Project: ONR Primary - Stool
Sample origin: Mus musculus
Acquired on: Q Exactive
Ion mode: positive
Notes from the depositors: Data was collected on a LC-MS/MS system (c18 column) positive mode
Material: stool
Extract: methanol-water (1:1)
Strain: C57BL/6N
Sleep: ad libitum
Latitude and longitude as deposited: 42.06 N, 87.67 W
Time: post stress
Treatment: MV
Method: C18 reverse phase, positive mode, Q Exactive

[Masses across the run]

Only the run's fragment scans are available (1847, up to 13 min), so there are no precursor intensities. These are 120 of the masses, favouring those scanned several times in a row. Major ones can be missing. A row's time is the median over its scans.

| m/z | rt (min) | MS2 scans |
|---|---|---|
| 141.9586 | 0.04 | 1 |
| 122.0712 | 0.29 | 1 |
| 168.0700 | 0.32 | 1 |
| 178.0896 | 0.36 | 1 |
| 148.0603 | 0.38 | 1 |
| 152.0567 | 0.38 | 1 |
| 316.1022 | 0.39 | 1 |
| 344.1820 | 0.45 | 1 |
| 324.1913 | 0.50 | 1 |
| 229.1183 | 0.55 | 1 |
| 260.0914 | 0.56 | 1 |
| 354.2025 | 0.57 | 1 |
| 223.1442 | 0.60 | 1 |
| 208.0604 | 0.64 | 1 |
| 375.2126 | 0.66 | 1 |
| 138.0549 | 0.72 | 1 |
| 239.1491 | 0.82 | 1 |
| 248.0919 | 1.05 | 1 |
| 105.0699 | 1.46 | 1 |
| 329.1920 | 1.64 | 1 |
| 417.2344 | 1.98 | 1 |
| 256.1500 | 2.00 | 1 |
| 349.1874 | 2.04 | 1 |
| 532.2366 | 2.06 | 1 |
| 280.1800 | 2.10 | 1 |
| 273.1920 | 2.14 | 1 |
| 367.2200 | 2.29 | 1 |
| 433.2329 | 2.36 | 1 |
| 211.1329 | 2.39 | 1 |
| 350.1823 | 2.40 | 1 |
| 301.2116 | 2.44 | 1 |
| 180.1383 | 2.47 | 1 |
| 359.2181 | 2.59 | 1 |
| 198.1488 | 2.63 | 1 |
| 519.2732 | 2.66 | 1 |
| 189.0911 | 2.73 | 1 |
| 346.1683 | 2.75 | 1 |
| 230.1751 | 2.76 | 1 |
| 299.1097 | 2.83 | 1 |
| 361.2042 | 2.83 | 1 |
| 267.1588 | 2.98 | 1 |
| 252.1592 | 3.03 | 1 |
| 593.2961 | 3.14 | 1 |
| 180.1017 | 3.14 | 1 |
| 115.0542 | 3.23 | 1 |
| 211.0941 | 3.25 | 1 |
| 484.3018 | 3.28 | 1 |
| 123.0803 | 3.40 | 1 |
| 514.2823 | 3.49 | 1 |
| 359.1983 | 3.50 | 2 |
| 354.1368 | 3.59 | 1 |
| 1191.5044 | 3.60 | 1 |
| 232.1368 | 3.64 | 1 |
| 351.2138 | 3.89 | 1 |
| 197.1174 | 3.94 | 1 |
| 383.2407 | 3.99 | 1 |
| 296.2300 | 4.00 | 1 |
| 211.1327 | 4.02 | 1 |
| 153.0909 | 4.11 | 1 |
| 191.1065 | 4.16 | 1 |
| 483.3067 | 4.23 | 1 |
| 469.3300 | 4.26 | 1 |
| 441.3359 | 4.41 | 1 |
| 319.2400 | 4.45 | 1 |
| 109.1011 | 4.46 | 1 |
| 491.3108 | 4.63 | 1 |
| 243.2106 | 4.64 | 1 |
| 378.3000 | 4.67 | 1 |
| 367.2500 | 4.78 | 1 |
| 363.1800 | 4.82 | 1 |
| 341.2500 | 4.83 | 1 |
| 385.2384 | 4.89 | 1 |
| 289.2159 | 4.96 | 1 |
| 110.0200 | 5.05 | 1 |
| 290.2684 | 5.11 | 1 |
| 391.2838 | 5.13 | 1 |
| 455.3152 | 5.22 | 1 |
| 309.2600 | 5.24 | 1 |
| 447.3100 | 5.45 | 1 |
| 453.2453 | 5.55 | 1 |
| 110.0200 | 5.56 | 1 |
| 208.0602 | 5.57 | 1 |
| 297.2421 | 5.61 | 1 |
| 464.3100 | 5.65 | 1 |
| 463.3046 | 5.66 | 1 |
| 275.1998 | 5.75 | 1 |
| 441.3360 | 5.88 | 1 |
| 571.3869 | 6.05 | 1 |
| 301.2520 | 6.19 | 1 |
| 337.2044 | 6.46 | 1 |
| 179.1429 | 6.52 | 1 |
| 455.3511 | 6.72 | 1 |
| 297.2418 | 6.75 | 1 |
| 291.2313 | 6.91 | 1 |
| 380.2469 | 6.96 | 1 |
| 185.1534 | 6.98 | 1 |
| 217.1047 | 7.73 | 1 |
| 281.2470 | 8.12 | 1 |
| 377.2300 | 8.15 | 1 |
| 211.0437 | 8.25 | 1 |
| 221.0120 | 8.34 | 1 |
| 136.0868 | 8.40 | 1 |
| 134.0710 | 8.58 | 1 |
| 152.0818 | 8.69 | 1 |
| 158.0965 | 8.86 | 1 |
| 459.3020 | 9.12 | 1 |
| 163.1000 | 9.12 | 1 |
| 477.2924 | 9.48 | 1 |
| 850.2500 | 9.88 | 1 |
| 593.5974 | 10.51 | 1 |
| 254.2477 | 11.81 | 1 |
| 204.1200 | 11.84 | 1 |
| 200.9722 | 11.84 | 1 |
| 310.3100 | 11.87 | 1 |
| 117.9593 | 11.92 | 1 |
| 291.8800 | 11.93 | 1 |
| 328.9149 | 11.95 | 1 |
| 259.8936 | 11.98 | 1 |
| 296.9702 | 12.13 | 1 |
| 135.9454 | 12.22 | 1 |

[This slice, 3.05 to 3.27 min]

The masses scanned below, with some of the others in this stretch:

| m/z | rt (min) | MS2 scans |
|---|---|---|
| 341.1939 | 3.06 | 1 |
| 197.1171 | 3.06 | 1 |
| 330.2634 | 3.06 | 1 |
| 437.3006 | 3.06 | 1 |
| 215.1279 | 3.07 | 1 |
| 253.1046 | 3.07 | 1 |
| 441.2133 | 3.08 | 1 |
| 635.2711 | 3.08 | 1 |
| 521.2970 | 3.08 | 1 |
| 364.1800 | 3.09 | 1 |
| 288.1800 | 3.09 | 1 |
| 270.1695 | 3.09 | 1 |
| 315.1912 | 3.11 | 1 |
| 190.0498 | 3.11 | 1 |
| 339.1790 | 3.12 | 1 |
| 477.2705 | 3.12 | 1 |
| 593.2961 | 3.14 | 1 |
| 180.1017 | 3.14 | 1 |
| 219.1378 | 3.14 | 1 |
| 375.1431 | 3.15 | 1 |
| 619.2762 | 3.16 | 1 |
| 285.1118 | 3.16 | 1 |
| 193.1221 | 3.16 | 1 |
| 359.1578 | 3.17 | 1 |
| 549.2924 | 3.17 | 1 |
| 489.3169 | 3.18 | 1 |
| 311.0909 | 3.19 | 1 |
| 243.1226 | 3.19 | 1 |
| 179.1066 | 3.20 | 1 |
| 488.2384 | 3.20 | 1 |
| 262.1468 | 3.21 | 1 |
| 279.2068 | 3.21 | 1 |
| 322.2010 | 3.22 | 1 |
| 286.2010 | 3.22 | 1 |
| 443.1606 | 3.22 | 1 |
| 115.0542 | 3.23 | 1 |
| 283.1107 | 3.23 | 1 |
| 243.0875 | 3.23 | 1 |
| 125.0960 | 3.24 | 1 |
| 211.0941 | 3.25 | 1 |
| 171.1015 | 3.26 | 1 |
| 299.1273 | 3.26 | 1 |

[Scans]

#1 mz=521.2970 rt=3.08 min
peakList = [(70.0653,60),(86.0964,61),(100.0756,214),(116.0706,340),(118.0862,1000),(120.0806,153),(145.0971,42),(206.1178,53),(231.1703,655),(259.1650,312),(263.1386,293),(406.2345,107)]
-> Ion C26H41N4O7+, likely [M+H]+ of C26H40N4O7; structure open. Class: Carboxylic acids and derivatives.
Annotated peaks:
m/z 70.0653 C4H8N+
m/z 86.0964 C5H12N+
m/z 100.0756 C5H10NO+
m/z 116.0706 C5H10NO2+
m/z 118.0862 C5H12NO2+
m/z 120.0806 C8H10N+
m/z 145.0971 C6H13N2O2+
m/z 206.1178 C12H16NO2+
m/z 231.1703 C11H23N2O3+
m/z 259.1650 C12H23N2O4+
m/z 263.1386 C14H19N2O3+
m/z 406.2345 C21H32N3O5+

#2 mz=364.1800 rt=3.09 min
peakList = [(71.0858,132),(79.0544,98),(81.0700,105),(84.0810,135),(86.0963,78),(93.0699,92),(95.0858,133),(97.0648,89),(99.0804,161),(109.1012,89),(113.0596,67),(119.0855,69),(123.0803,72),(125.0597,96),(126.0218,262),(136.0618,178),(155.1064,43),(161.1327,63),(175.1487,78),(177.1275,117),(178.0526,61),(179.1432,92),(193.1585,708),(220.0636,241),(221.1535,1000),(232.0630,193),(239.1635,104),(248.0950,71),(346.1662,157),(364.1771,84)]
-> Ion C16H30NO6S+, likely [M+H]+ of C16H29NO6S; structure open. Class: Fatty Acyls.
Structure candidates for C16H29NO6S [M+H]+, most likely first:
CCCCCC(=O)CCC(=O)CCCCC(=O)NCCS(=O)(=O)O (in silico): 0.15
CCCCCC(=O)CCCC(=O)CCCC(=O)NCCS(=O)(=O)O (in silico): 0.03
something else: 0.82
Annotated peaks:
m/z 71.0858 C5H11+
m/z 79.0544 C6H7+
m/z 81.0700 C6H9+
m/z 84.0810 C5H10N+
m/z 86.0963 C5H12N+
m/z 93.0699 C7H9+
m/z 95.0858 C7H11+
m/z 97.0648 C6H9O+
m/z 99.0804 C6H11O+
m/z 109.1012 C8H13+
m/z 113.0596 C6H9O2+
m/z 119.0855 C9H11+
m/z 123.0803 C8H11O+
m/z 125.0597 C7H9O2+
m/z 126.0218 C2H8NO3S+
m/z 155.1064 C9H15O2+
m/z 161.1327 C12H17+
m/z 175.1487 C13H19+
m/z 177.1275 C12H17O+
m/z 178.0526 C6H12NO3S+
m/z 179.1432 C12H19O+
m/z 193.1585 C13H21O+
m/z 220.0636 C8H14NO4S+
m/z 221.1535 C14H21O2+
m/z 232.0630 C9H14NO4S+
m/z 239.1635 C14H23O3+
m/z 248.0950 C10H18NO4S+
m/z 364.1771 C16H30NO6S+ precursor

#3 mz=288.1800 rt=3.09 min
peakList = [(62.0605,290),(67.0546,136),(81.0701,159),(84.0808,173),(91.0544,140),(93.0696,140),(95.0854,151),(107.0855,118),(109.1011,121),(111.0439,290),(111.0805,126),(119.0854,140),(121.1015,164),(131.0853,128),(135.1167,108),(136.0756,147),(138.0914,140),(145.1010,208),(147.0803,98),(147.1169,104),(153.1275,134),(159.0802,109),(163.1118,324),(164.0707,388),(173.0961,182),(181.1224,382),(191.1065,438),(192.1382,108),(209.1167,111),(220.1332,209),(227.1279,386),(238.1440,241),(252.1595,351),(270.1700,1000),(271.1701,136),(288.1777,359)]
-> Ion C14H26NO5+, likely [M+H]+ of C14H25NO5; structure open.
Structure candidates for C14H25NO5 [M+H]+, most likely first:
O=C(O)CCCCCCCC(=O)CCC(=O)NCCO: 0.31
something else: 0.69
Annotated peaks:
m/z 62.0605 C2H8NO+
m/z 67.0546 C5H7+
m/z 81.0701 C6H9+
m/z 84.0808 C5H10N+
m/z 91.0544 C7H7+
m/z 93.0696 C7H9+
m/z 95.0854 C7H11+
m/z 107.0855 C8H11+
m/z 109.1011 C8H13+
m/z 111.0439 C6H7O2+
m/z 111.0805 C7H11O+
m/z 119.0854 C9H11+
m/z 121.1015 C9H13+
m/z 131.0853 C10H11+
m/z 135.1167 C10H15+
m/z 136.0756 C8H10NO+
m/z 138.0914 C8H12NO+
m/z 145.1010 C11H13+
m/z 147.0803 C10H11O+
m/z 147.1169 C11H15+
m/z 153.1275 C10H17O+
m/z 159.0802 C11H11O+
m/z 163.1118 C11H15O+
m/z 173.0961 C12H13O+
m/z 181.1224 C11H17O2+
m/z 191.1065 C12H15O2+
m/z 192.1382 C12H18NO+
m/z 209.1167 C12H17O3+
m/z 220.1332 C13H18NO2+
m/z 227.1279 C12H19O4+ loss of C2H7NO
m/z 238.1440 C13H20NO3+
m/z 252.1595 C14H22NO3+ loss of 2 H2O
m/z 270.1700 C14H24NO4+ loss of H2O
m/z 288.1777 C14H26NO5+ precursor

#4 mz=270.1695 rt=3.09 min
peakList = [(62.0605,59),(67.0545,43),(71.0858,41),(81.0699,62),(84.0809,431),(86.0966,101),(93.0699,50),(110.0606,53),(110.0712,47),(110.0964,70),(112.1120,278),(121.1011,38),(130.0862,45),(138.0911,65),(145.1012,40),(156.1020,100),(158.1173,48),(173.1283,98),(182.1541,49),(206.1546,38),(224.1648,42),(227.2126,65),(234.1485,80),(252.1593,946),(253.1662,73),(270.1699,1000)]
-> Comes out with scan 3, and the two masses fit one molecule, C14H25NO5, as [M+H]+ there and [M+H-H2O]+ here. So this ion is probably C14H24NO4+.
Annotated peaks:
m/z 62.0605 C2H8NO+
m/z 67.0545 C5H7+
m/z 71.0858 C5H11+
m/z 81.0699 C6H9+
m/z 84.0809 C5H10N+
m/z 86.0966 C5H12N+
m/z 93.0699 C7H9+
m/z 110.0606 C6H8NO+
m/z 110.0964 C7H12N+
m/z 112.1120 C7H14N+
m/z 121.1011 C9H13+
m/z 130.0862 C6H12NO2+
m/z 138.0911 C8H12NO+
m/z 145.1012 C11H13+
m/z 156.1020 C8H14NO2+
m/z 158.1173 C8H16NO2+
m/z 182.1541 C11H20NO+ loss of C3H4O3
m/z 206.1546 C13H20NO+ loss of CH2O2 + H2O
m/z 224.1648 C13H22NO2+ loss of CH2O2
m/z 234.1485 C14H20NO2+ loss of 2 H2O
m/z 252.1593 C14H22NO3+ loss of H2O
m/z 270.1699 C14H24NO4+ precursor

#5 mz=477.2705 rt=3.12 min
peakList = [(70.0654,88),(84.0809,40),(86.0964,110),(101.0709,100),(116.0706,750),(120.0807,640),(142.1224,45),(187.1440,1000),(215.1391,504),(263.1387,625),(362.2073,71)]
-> Ion C24H37N4O6+, likely [M+H]+ of C24H36N4O6; structure open. Class: Polypeptides.
Structure candidates for C24H36N4O6 [M+H]+, most likely first:
CCC(C)C(NC(=O)C(N)C(C)O)C(=O)NC(Cc1ccccc1)C(=O)N1CCCC1C(=O)O (in silico): 0.19
CC(C)CC(NC(=O)C(N)C(C)O)C(=O)NC(Cc1ccccc1)C(=O)N1CCCC1C(=O)O (in silico): 0.03
something else: 0.78
Annotated peaks:
m/z 70.0654 C4H8N+
m/z 84.0809 C5H10N+
m/z 86.0964 C5H12N+
m/z 101.0709 C4H9N2O+
m/z 116.0706 C5H10NO2+
m/z 120.0807 C8H10N+
m/z 142.1224 C8H16NO+
m/z 187.1440 C9H19N2O2+
m/z 215.1391 C10H19N2O3+
m/z 263.1387 C14H19N2O3+
m/z 362.2073 C19H28N3O4+

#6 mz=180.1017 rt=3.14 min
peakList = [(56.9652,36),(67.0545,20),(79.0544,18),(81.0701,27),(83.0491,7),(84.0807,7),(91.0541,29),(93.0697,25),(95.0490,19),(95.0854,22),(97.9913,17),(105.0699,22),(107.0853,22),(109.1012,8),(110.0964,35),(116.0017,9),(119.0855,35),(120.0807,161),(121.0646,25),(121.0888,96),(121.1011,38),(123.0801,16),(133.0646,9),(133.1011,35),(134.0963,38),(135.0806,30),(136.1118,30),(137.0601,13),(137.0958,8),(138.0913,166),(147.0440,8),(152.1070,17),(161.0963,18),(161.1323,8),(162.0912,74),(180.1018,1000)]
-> Ion formula C10H14NO2+; adduct and structure open.
Annotated peaks:
m/z 67.0545 C5H7+
m/z 79.0544 C6H7+
m/z 81.0701 C6H9+ loss of C4H5NO2
m/z 83.0491 C5H7O+ loss of C5H7NO
m/z 84.0807 C5H10N+ loss of C5H4O2
m/z 91.0541 C7H7+ loss of C3H7NO2
m/z 93.0697 C7H9+ loss of C3H5NO2
m/z 95.0490 C6H7O+ loss of C4H7NO
m/z 95.0854 C7H11+ loss of C3H3NO2
m/z 105.0699 C8H9+ loss of C2H5NO2
m/z 107.0853 C8H11+ loss of C2H3NO2
m/z 109.1012 C8H13+ loss of C2HNO2
m/z 110.0964 C7H12N+ loss of C3H2O2
m/z 119.0855 C9H11+ loss of CH3NO2
m/z 120.0807 C8H10N+ loss of C2H4O2
m/z 121.0646 C8H9O+ loss of C2H5NO
m/z 121.0888 C8H11N+•
m/z 121.1011 C9H13+ loss of CHNO2
m/z 123.0801 C8H11O+ loss of C2H3NO
m/z 133.0646 C9H9O+ loss of CH5NO
m/z 134.0963 C9H12N+ loss of CH2O2
m/z 135.0806 C9H11O+ loss of CH3NO
m/z 136.1118 C9H14N+ loss of CO2
m/z 137.0601 C8H9O2+ loss of C2H5N
m/z 137.0958 C9H13O+ loss of HNCO
m/z 138.0913 C8H12NO+ loss of C2H2O
m/z 152.1070 C9H14NO+ loss of CO
m/z 162.0912 C10H12NO+ loss of H2O
m/z 180.1018 C10H14NO2+ precursor

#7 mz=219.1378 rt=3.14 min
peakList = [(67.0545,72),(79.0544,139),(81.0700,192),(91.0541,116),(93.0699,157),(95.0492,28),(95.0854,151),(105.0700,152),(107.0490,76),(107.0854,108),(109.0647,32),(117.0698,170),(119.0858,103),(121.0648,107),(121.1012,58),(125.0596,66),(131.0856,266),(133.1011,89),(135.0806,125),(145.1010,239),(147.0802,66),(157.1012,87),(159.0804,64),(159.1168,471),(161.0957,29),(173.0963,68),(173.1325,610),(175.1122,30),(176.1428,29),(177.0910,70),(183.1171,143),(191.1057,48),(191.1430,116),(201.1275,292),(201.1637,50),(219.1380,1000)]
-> Ion formula C14H19O2+; adduct and structure open.
Annotated peaks:
m/z 67.0545 C5H7+
m/z 79.0544 C6H7+
m/z 81.0700 C6H9+
m/z 91.0541 C7H7+
m/z 93.0699 C7H9+
m/z 95.0492 C6H7O+
m/z 95.0854 C7H11+
m/z 105.0700 C8H9+
m/z 107.0490 C7H7O+
m/z 107.0854 C8H11+
m/z 109.0647 C7H9O+
m/z 117.0698 C9H9+
m/z 119.0858 C9H11+
m/z 121.0648 C8H9O+ loss of C6H10O
m/z 121.1012 C9H13+ loss of C5H6O2
m/z 125.0596 C7H9O2+ loss of C7H10
m/z 131.0856 C10H11+ loss of C4H8O2
m/z 133.1011 C10H13+ loss of C4H6O2
m/z 135.0806 C9H11O+ loss of C5H8O
m/z 145.1010 C11H13+ loss of C3H6O2
m/z 147.0802 C10H11O+ loss of C4H8O
m/z 157.1012 C12H13+ loss of C2H6O2
m/z 159.0804 C11H11O+ loss of C3H8O
m/z 159.1168 C12H15+ loss of C2H4O2
m/z 161.0957 C11H13O+ loss of C3H6O
m/z 173.0963 C12H13O+ loss of C2H6O
m/z 173.1325 C13H17+ loss of CH2O2
m/z 175.1122 C12H15O+ loss of C2H4O
m/z 177.0910 C11H13O2+ loss of C3H6
m/z 183.1171 C14H15+ loss of 2 H2O
m/z 191.1057 C12H15O2+ loss of C2H4
m/z 191.1430 C13H19O+ loss of CO
m/z 201.1275 C14H17O+ loss of H2O
m/z 219.1380 C14H19O2+ precursor

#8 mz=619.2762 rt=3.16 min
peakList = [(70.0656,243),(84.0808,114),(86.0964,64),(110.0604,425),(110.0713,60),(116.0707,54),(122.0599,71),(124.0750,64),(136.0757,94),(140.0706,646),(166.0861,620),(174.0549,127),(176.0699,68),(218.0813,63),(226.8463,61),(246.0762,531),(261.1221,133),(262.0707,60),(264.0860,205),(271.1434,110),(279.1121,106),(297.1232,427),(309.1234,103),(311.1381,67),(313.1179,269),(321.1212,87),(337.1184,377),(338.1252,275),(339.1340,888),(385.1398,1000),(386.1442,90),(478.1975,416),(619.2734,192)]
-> Ion C33H39N4O8+, likely [M+H]+ of C33H38N4O8; structure open. Class: Tetrapyrroles and derivatives.
Annotated peaks:
m/z 70.0656 C4H8N+
m/z 84.0808 C5H10N+
m/z 86.0964 C5H12N+
m/z 110.0604 C6H8NO+
m/z 110.0713 C5H8N3+
m/z 116.0707 C5H10NO2+
m/z 122.0599 C7H8NO+
m/z 124.0750 C7H10NO+
m/z 136.0757 C8H10NO+
m/z 140.0706 C7H10NO2+
m/z 166.0861 C9H12NO2+
m/z 174.0549 C10H8NO2+
m/z 176.0699 C10H10NO2+
m/z 218.0813 C12H12NO3+
m/z 246.0762 C13H12NO4+
m/z 262.0707 C13H12NO5+
m/z 264.0860 C13H14NO5+
m/z 271.1434 C16H19N2O2+
m/z 279.1121 C17H15N2O2+
m/z 297.1232 C17H17N2O3+
m/z 309.1234 C18H17N2O3+
m/z 311.1381 C18H19N2O3+
m/z 313.1179 C17H17N2O4+
m/z 337.1184 C19H17N2O4+
m/z 338.1252 C19H18N2O4+•
m/z 339.1340 C19H19N2O4+
m/z 385.1398 C20H21N2O6+
m/z 478.1975 C26H28N3O6+
m/z 619.2734 C33H39N4O8+ precursor

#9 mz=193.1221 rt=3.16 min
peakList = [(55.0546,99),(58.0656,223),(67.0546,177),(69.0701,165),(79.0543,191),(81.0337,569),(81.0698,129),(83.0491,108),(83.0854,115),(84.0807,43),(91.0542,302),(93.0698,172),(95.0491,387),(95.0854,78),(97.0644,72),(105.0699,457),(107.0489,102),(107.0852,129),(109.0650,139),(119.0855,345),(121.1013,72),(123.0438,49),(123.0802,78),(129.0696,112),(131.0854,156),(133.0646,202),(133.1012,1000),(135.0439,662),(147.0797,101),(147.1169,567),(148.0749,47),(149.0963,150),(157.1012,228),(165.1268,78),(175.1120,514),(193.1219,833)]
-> Tentatively Jasmonic acid, CCC=CCC1C(=O)CCC1CC(=O)O or a related isomer (C12H18O3, [M+H-H2O]+).
Structure candidates for C12H18O3 [M+H-H2O]+, most likely first:
Jasmonic acid, CCC=CCC1C(=O)CCC1CC(=O)O: 0.14
something else: 0.86
Annotated peaks:
m/z 55.0546 C4H7+
m/z 67.0546 C5H7+
m/z 69.0701 C5H9+
m/z 79.0543 C6H7+
m/z 81.0337 C5H5O+
m/z 81.0698 C6H9+
m/z 83.0491 C5H7O+
m/z 83.0854 C6H11+
m/z 91.0542 C7H7+
m/z 93.0698 C7H9+
m/z 95.0491 C6H7O+ loss of C6H10O
m/z 95.0854 C7H11+ loss of C5H6O2
m/z 97.0644 C6H9O+ loss of C6H8O
m/z 105.0699 C8H9+ loss of C4H8O2
m/z 107.0489 C7H7O+ loss of C5H10O
m/z 107.0852 C8H11+ loss of C4H6O2
m/z 109.0650 C7H9O+ loss of C5H8O
m/z 119.0855 C9H11+ loss of C3H6O2
m/z 121.1013 C9H13+ loss of C3H4O2
m/z 123.0438 C7H7O2+ loss of C5H10
m/z 123.0802 C8H11O+ loss of C4H6O
m/z 129.0696 C10H9+
m/z 131.0854 C10H11+ loss of C2H6O2
m/z 133.0646 C9H9O+ loss of C3H8O
m/z 133.1012 C10H13+ loss of C2H4O2
m/z 135.0439 C8H7O2+ loss of C4H10
m/z 147.0797 C10H11O+ loss of C2H6O
m/z 147.1169 C11H15+ loss of CH2O2
m/z 149.0963 C10H13O+ loss of C2H4O
m/z 157.1012 C12H13+ loss of 2 H2O
m/z 165.1268 C11H17O+ loss of CO
m/z 175.1120 C12H15O+ loss of H2O
m/z 193.1219 C12H17O2+ precursor

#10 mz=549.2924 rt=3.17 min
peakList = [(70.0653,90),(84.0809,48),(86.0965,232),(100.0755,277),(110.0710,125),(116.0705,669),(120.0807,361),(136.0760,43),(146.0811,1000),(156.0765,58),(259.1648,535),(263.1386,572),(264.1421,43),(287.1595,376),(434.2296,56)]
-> Ion C27H41N4O8+, likely [M+H]+ of C27H40N4O8; structure open. Class: Carboxylic acids and derivatives.
Annotated peaks:
m/z 70.0653 C4H8N+
m/z 84.0809 C5H10N+
m/z 86.0965 C5H12N+
m/z 100.0755 C5H10NO+
m/z 110.0710 C5H8N3+
m/z 116.0705 C5H10NO2+
m/z 120.0807 C8H10N+
m/z 136.0760 C8H10NO+
m/z 146.0811 C6H12NO3+
m/z 156.0765 C6H10N3O2+
m/z 259.1648 C12H23N2O4+
m/z 263.1386 C14H19N2O3+
m/z 287.1595 C13H23N2O5+
m/z 434.2296 C22H32N3O6+

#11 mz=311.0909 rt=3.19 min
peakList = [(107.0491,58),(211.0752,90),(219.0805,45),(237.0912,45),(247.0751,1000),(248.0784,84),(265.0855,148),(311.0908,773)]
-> Ion formula C18H15O5+; adduct and structure open.
Annotated peaks:
m/z 107.0491 C7H7O+
m/z 211.0752 C14H11O2+
m/z 219.0805 C16H11O+ loss of C2H4O4
m/z 237.0912 C16H13O2+ loss of C2H2O3
m/z 247.0751 C17H11O2+ loss of CH2O2 + H2O
m/z 265.0855 C17H13O3+ loss of CH2O2
m/z 311.0908 C18H15O5+ precursor

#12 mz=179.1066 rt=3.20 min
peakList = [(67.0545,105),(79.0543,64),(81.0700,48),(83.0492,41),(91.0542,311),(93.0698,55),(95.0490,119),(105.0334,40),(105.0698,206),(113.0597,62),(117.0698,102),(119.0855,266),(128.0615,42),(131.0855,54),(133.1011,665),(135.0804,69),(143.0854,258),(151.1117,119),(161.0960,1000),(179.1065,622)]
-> Ion formula C11H15O2+; adduct and structure open.
Annotated peaks:
m/z 67.0545 C5H7+
m/z 79.0543 C6H7+
m/z 81.0700 C6H9+ loss of C5H6O2
m/z 83.0492 C5H7O+ loss of C6H8O
m/z 91.0542 C7H7+ loss of C4H8O2
m/z 93.0698 C7H9+ loss of C4H6O2
m/z 95.0490 C6H7O+ loss of C5H8O
m/z 105.0334 C7H5O+ loss of C4H10O
m/z 105.0698 C8H9+ loss of C3H6O2
m/z 113.0597 C6H9O2+ loss of C5H6
m/z 117.0698 C9H9+ loss of C2H6O2
m/z 119.0855 C9H11+ loss of C2H4O2
m/z 131.0855 C10H11+ loss of CH4O2
m/z 133.1011 C10H13+ loss of CH2O2
m/z 135.0804 C9H11O+ loss of C2H4O
m/z 143.0854 C11H11+ loss of 2 H2O
m/z 151.1117 C10H15O+ loss of CO
m/z 161.0960 C11H13O+ loss of H2O
m/z 179.1065 C11H15O2+ precursor

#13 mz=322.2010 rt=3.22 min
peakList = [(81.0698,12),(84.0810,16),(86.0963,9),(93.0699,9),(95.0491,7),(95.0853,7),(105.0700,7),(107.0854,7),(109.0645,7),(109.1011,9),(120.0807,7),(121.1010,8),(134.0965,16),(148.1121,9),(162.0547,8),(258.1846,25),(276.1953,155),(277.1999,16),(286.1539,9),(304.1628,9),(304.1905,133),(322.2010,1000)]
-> Ion formula C18H28NO4+; adduct and structure open.
Annotated peaks:
m/z 81.0698 C6H9+
m/z 84.0810 C5H10N+
m/z 86.0963 C5H12N+
m/z 93.0699 C7H9+
m/z 95.0491 C6H7O+
m/z 95.0853 C7H11+
m/z 105.0700 C8H9+
m/z 107.0854 C8H11+
m/z 109.0645 C7H9O+
m/z 109.1011 C8H13+
m/z 120.0807 C8H10N+
m/z 121.1010 C9H13+
m/z 134.0965 C9H12N+
m/z 148.1121 C10H14N+
m/z 162.0547 C9H8NO2+
m/z 258.1846 C17H24NO+ loss of CH2O2 + H2O
m/z 276.1953 C17H26NO2+ loss of CH2O2
m/z 304.1905 C18H26NO3+ loss of H2O
m/z 322.2010 C18H28NO4+ precursor

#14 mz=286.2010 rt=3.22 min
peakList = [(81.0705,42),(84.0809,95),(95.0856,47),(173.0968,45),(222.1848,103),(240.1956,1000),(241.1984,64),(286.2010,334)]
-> Ion formula C15H28NO4+; adduct and structure open. Class: Carboxylic acids and derivatives.
Annotated peaks:
m/z 81.0705 C6H9+
m/z 84.0809 C5H10N+
m/z 95.0856 C7H11+
m/z 173.0968 C12H13O+
m/z 222.1848 C14H24NO+ loss of CH2O2 + H2O
m/z 240.1956 C14H26NO2+ loss of CH2O2
m/z 286.2010 C15H28NO4+ precursor

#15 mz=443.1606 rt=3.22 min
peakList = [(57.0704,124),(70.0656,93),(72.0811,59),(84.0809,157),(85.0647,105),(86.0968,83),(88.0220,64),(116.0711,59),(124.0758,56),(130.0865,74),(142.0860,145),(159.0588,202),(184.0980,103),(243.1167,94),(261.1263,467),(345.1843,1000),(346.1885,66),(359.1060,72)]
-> Ion C16H32N2O8PS+, likely [M+H]+ of C16H31N2O8PS; structure open. Class: Carboxylic acids and derivatives.
Annotated peaks:
m/z 57.0704 C4H9+
m/z 70.0656 C4H8N+
m/z 72.0811 C4H10N+
m/z 84.0809 C5H10N+
m/z 85.0647 C5H9O+
m/z 86.0968 C5H12N+
m/z 88.0220 C3H6NS+
m/z 116.0711 C5H10NO2+
m/z 124.0758 C7H10NO+
m/z 130.0865 C6H12NO2+
m/z 142.0860 C7H12NO2+
m/z 159.0588 C6H11N2OS+
m/z 243.1167 C11H19N2O2S+
m/z 261.1263 C11H21N2O3S+
m/z 345.1843 C16H29N2O4S+ loss of H3PO4

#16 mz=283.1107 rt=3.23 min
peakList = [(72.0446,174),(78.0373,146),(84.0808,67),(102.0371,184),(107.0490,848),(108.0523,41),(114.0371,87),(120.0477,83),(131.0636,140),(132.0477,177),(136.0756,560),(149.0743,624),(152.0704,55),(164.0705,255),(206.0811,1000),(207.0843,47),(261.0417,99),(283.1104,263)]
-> Ion C13H19N2O3S+, likely [M+H]+ of C13H18N2O3S; structure open.
Structure candidates for C13H18N2O3S [M+H]+, most likely first:
O=C(CCN=C(O)Cc1ccc(O)cc1)NCCS (in silico): 0.12
something else: 0.88
Annotated peaks:
m/z 72.0446 C3H6NO+
m/z 78.0373 C2H8NS+
m/z 84.0808 C5H10N+
m/z 102.0371 C4H8NS+
m/z 107.0490 C7H7O+
m/z 114.0371 C5H8NS+
m/z 120.0477 C4H10NOS+
m/z 131.0636 C5H11N2S+
m/z 132.0477 C5H10NOS+
m/z 136.0756 C8H10NO+
m/z 149.0743 C5H13N2OS+
m/z 152.0704 C8H10NO2+
m/z 164.0705 C9H10NO2+
m/z 206.0811 C11H12NO3+ loss of C2H7NS
m/z 283.1104 C13H19N2O3S+ precursor

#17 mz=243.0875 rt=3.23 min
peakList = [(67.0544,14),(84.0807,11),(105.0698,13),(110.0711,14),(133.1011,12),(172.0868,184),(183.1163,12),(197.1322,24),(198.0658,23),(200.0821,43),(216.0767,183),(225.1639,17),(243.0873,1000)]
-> C12H10N4O2, [M+H]+: lumichrome or an isomer (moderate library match). Cc1cc2nc3nc(O)nc(O)c3nc2cc1C. Compound class: Organoheterocyclic compounds > Pteridines and derivatives.
Annotated peaks:
m/z 172.0868 C10H10N3+ loss of C2HNO2
m/z 198.0658 C11H8N3O+ loss of CH3NO
m/z 200.0821 C11H10N3O+ loss of HNCO
m/z 216.0767 C11H10N3O2+ loss of HCN
m/z 243.0873 C12H11N4O2+ precursor

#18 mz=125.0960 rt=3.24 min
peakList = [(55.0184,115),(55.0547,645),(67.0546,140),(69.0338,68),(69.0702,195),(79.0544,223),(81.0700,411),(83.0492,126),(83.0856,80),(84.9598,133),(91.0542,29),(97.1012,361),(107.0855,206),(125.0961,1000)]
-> Ion formula C8H13O+; adduct and structure open.
Annotated peaks:
m/z 55.0184 C3H3O+ loss of C5H10
m/z 55.0547 C4H7+ loss of C4H6O
m/z 67.0546 C5H7+ loss of C3H6O
m/z 69.0338 C4H5O+ loss of C4H8
m/z 69.0702 C5H9+ loss of C3H4O
m/z 79.0544 C6H7+ loss of C2H6O
m/z 81.0700 C6H9+ loss of C2H4O
m/z 83.0492 C5H7O+ loss of C3H6
m/z 83.0856 C6H11+ loss of C2H2O
m/z 91.0542 C7H7+
m/z 97.1012 C7H13+ loss of CO
m/z 107.0855 C8H11+ loss of H2O
m/z 125.0961 C8H13O+ precursor

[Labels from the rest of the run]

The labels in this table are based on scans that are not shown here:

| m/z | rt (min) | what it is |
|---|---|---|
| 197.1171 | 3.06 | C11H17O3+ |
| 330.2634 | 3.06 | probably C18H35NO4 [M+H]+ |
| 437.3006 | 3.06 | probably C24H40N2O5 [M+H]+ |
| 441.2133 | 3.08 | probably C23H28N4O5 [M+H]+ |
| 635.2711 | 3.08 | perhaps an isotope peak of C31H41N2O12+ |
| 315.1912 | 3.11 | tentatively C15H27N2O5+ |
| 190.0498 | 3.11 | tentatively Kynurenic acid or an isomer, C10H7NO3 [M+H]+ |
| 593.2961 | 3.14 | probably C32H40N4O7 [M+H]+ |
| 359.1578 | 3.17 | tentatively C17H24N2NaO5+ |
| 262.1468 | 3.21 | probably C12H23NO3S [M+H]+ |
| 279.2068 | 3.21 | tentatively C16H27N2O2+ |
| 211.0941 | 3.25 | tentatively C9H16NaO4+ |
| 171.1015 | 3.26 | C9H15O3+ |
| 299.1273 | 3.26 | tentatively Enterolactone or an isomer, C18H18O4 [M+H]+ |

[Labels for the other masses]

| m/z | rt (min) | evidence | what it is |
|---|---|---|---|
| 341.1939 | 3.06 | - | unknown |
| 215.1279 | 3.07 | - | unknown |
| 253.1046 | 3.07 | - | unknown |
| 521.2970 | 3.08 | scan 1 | probably C26H40N4O7 [M+H]+ |
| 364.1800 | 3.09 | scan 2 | probably C16H29NO6S [M+H]+ |
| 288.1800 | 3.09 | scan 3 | probably C14H25NO5 [M+H]+ |
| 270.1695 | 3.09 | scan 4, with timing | probably [M+H-H2O]+ of the molecule that gives 288.1800 (C14H25NO5) |
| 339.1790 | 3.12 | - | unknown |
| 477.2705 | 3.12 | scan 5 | probably C24H36N4O6 [M+H]+ |
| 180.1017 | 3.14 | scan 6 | C10H14NO2+ |
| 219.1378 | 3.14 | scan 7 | C14H19O2+ |
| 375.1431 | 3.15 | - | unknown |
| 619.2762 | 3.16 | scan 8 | probably C33H38N4O8 [M+H]+ |
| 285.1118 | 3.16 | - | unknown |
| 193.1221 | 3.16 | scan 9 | tentatively Jasmonic acid or an isomer, C12H18O3 [M+H-H2O]+ |
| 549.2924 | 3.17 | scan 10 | probably C27H40N4O8 [M+H]+ |
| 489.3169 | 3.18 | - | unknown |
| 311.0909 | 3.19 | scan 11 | C18H15O5+ |
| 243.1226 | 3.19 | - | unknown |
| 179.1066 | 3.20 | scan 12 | C11H15O2+ |
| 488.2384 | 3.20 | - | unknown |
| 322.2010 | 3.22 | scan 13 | C18H28NO4+ |
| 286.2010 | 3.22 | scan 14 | C15H28NO4+ |
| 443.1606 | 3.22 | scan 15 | probably C16H31N2O8PS [M+H]+ |
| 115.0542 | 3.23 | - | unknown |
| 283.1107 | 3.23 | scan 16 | probably C13H18N2O3S [M+H]+ |
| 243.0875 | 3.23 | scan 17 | tentatively lumichrome or an isomer, C12H10N4O2 [M+H]+ |
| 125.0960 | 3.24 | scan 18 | C8H13O+ |

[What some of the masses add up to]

- At 3.09 min, 2 masses probably come from one molecule, C14H25NO5: 288.1800 [M+H]+ and 270.1695 [M+H-H2O]+.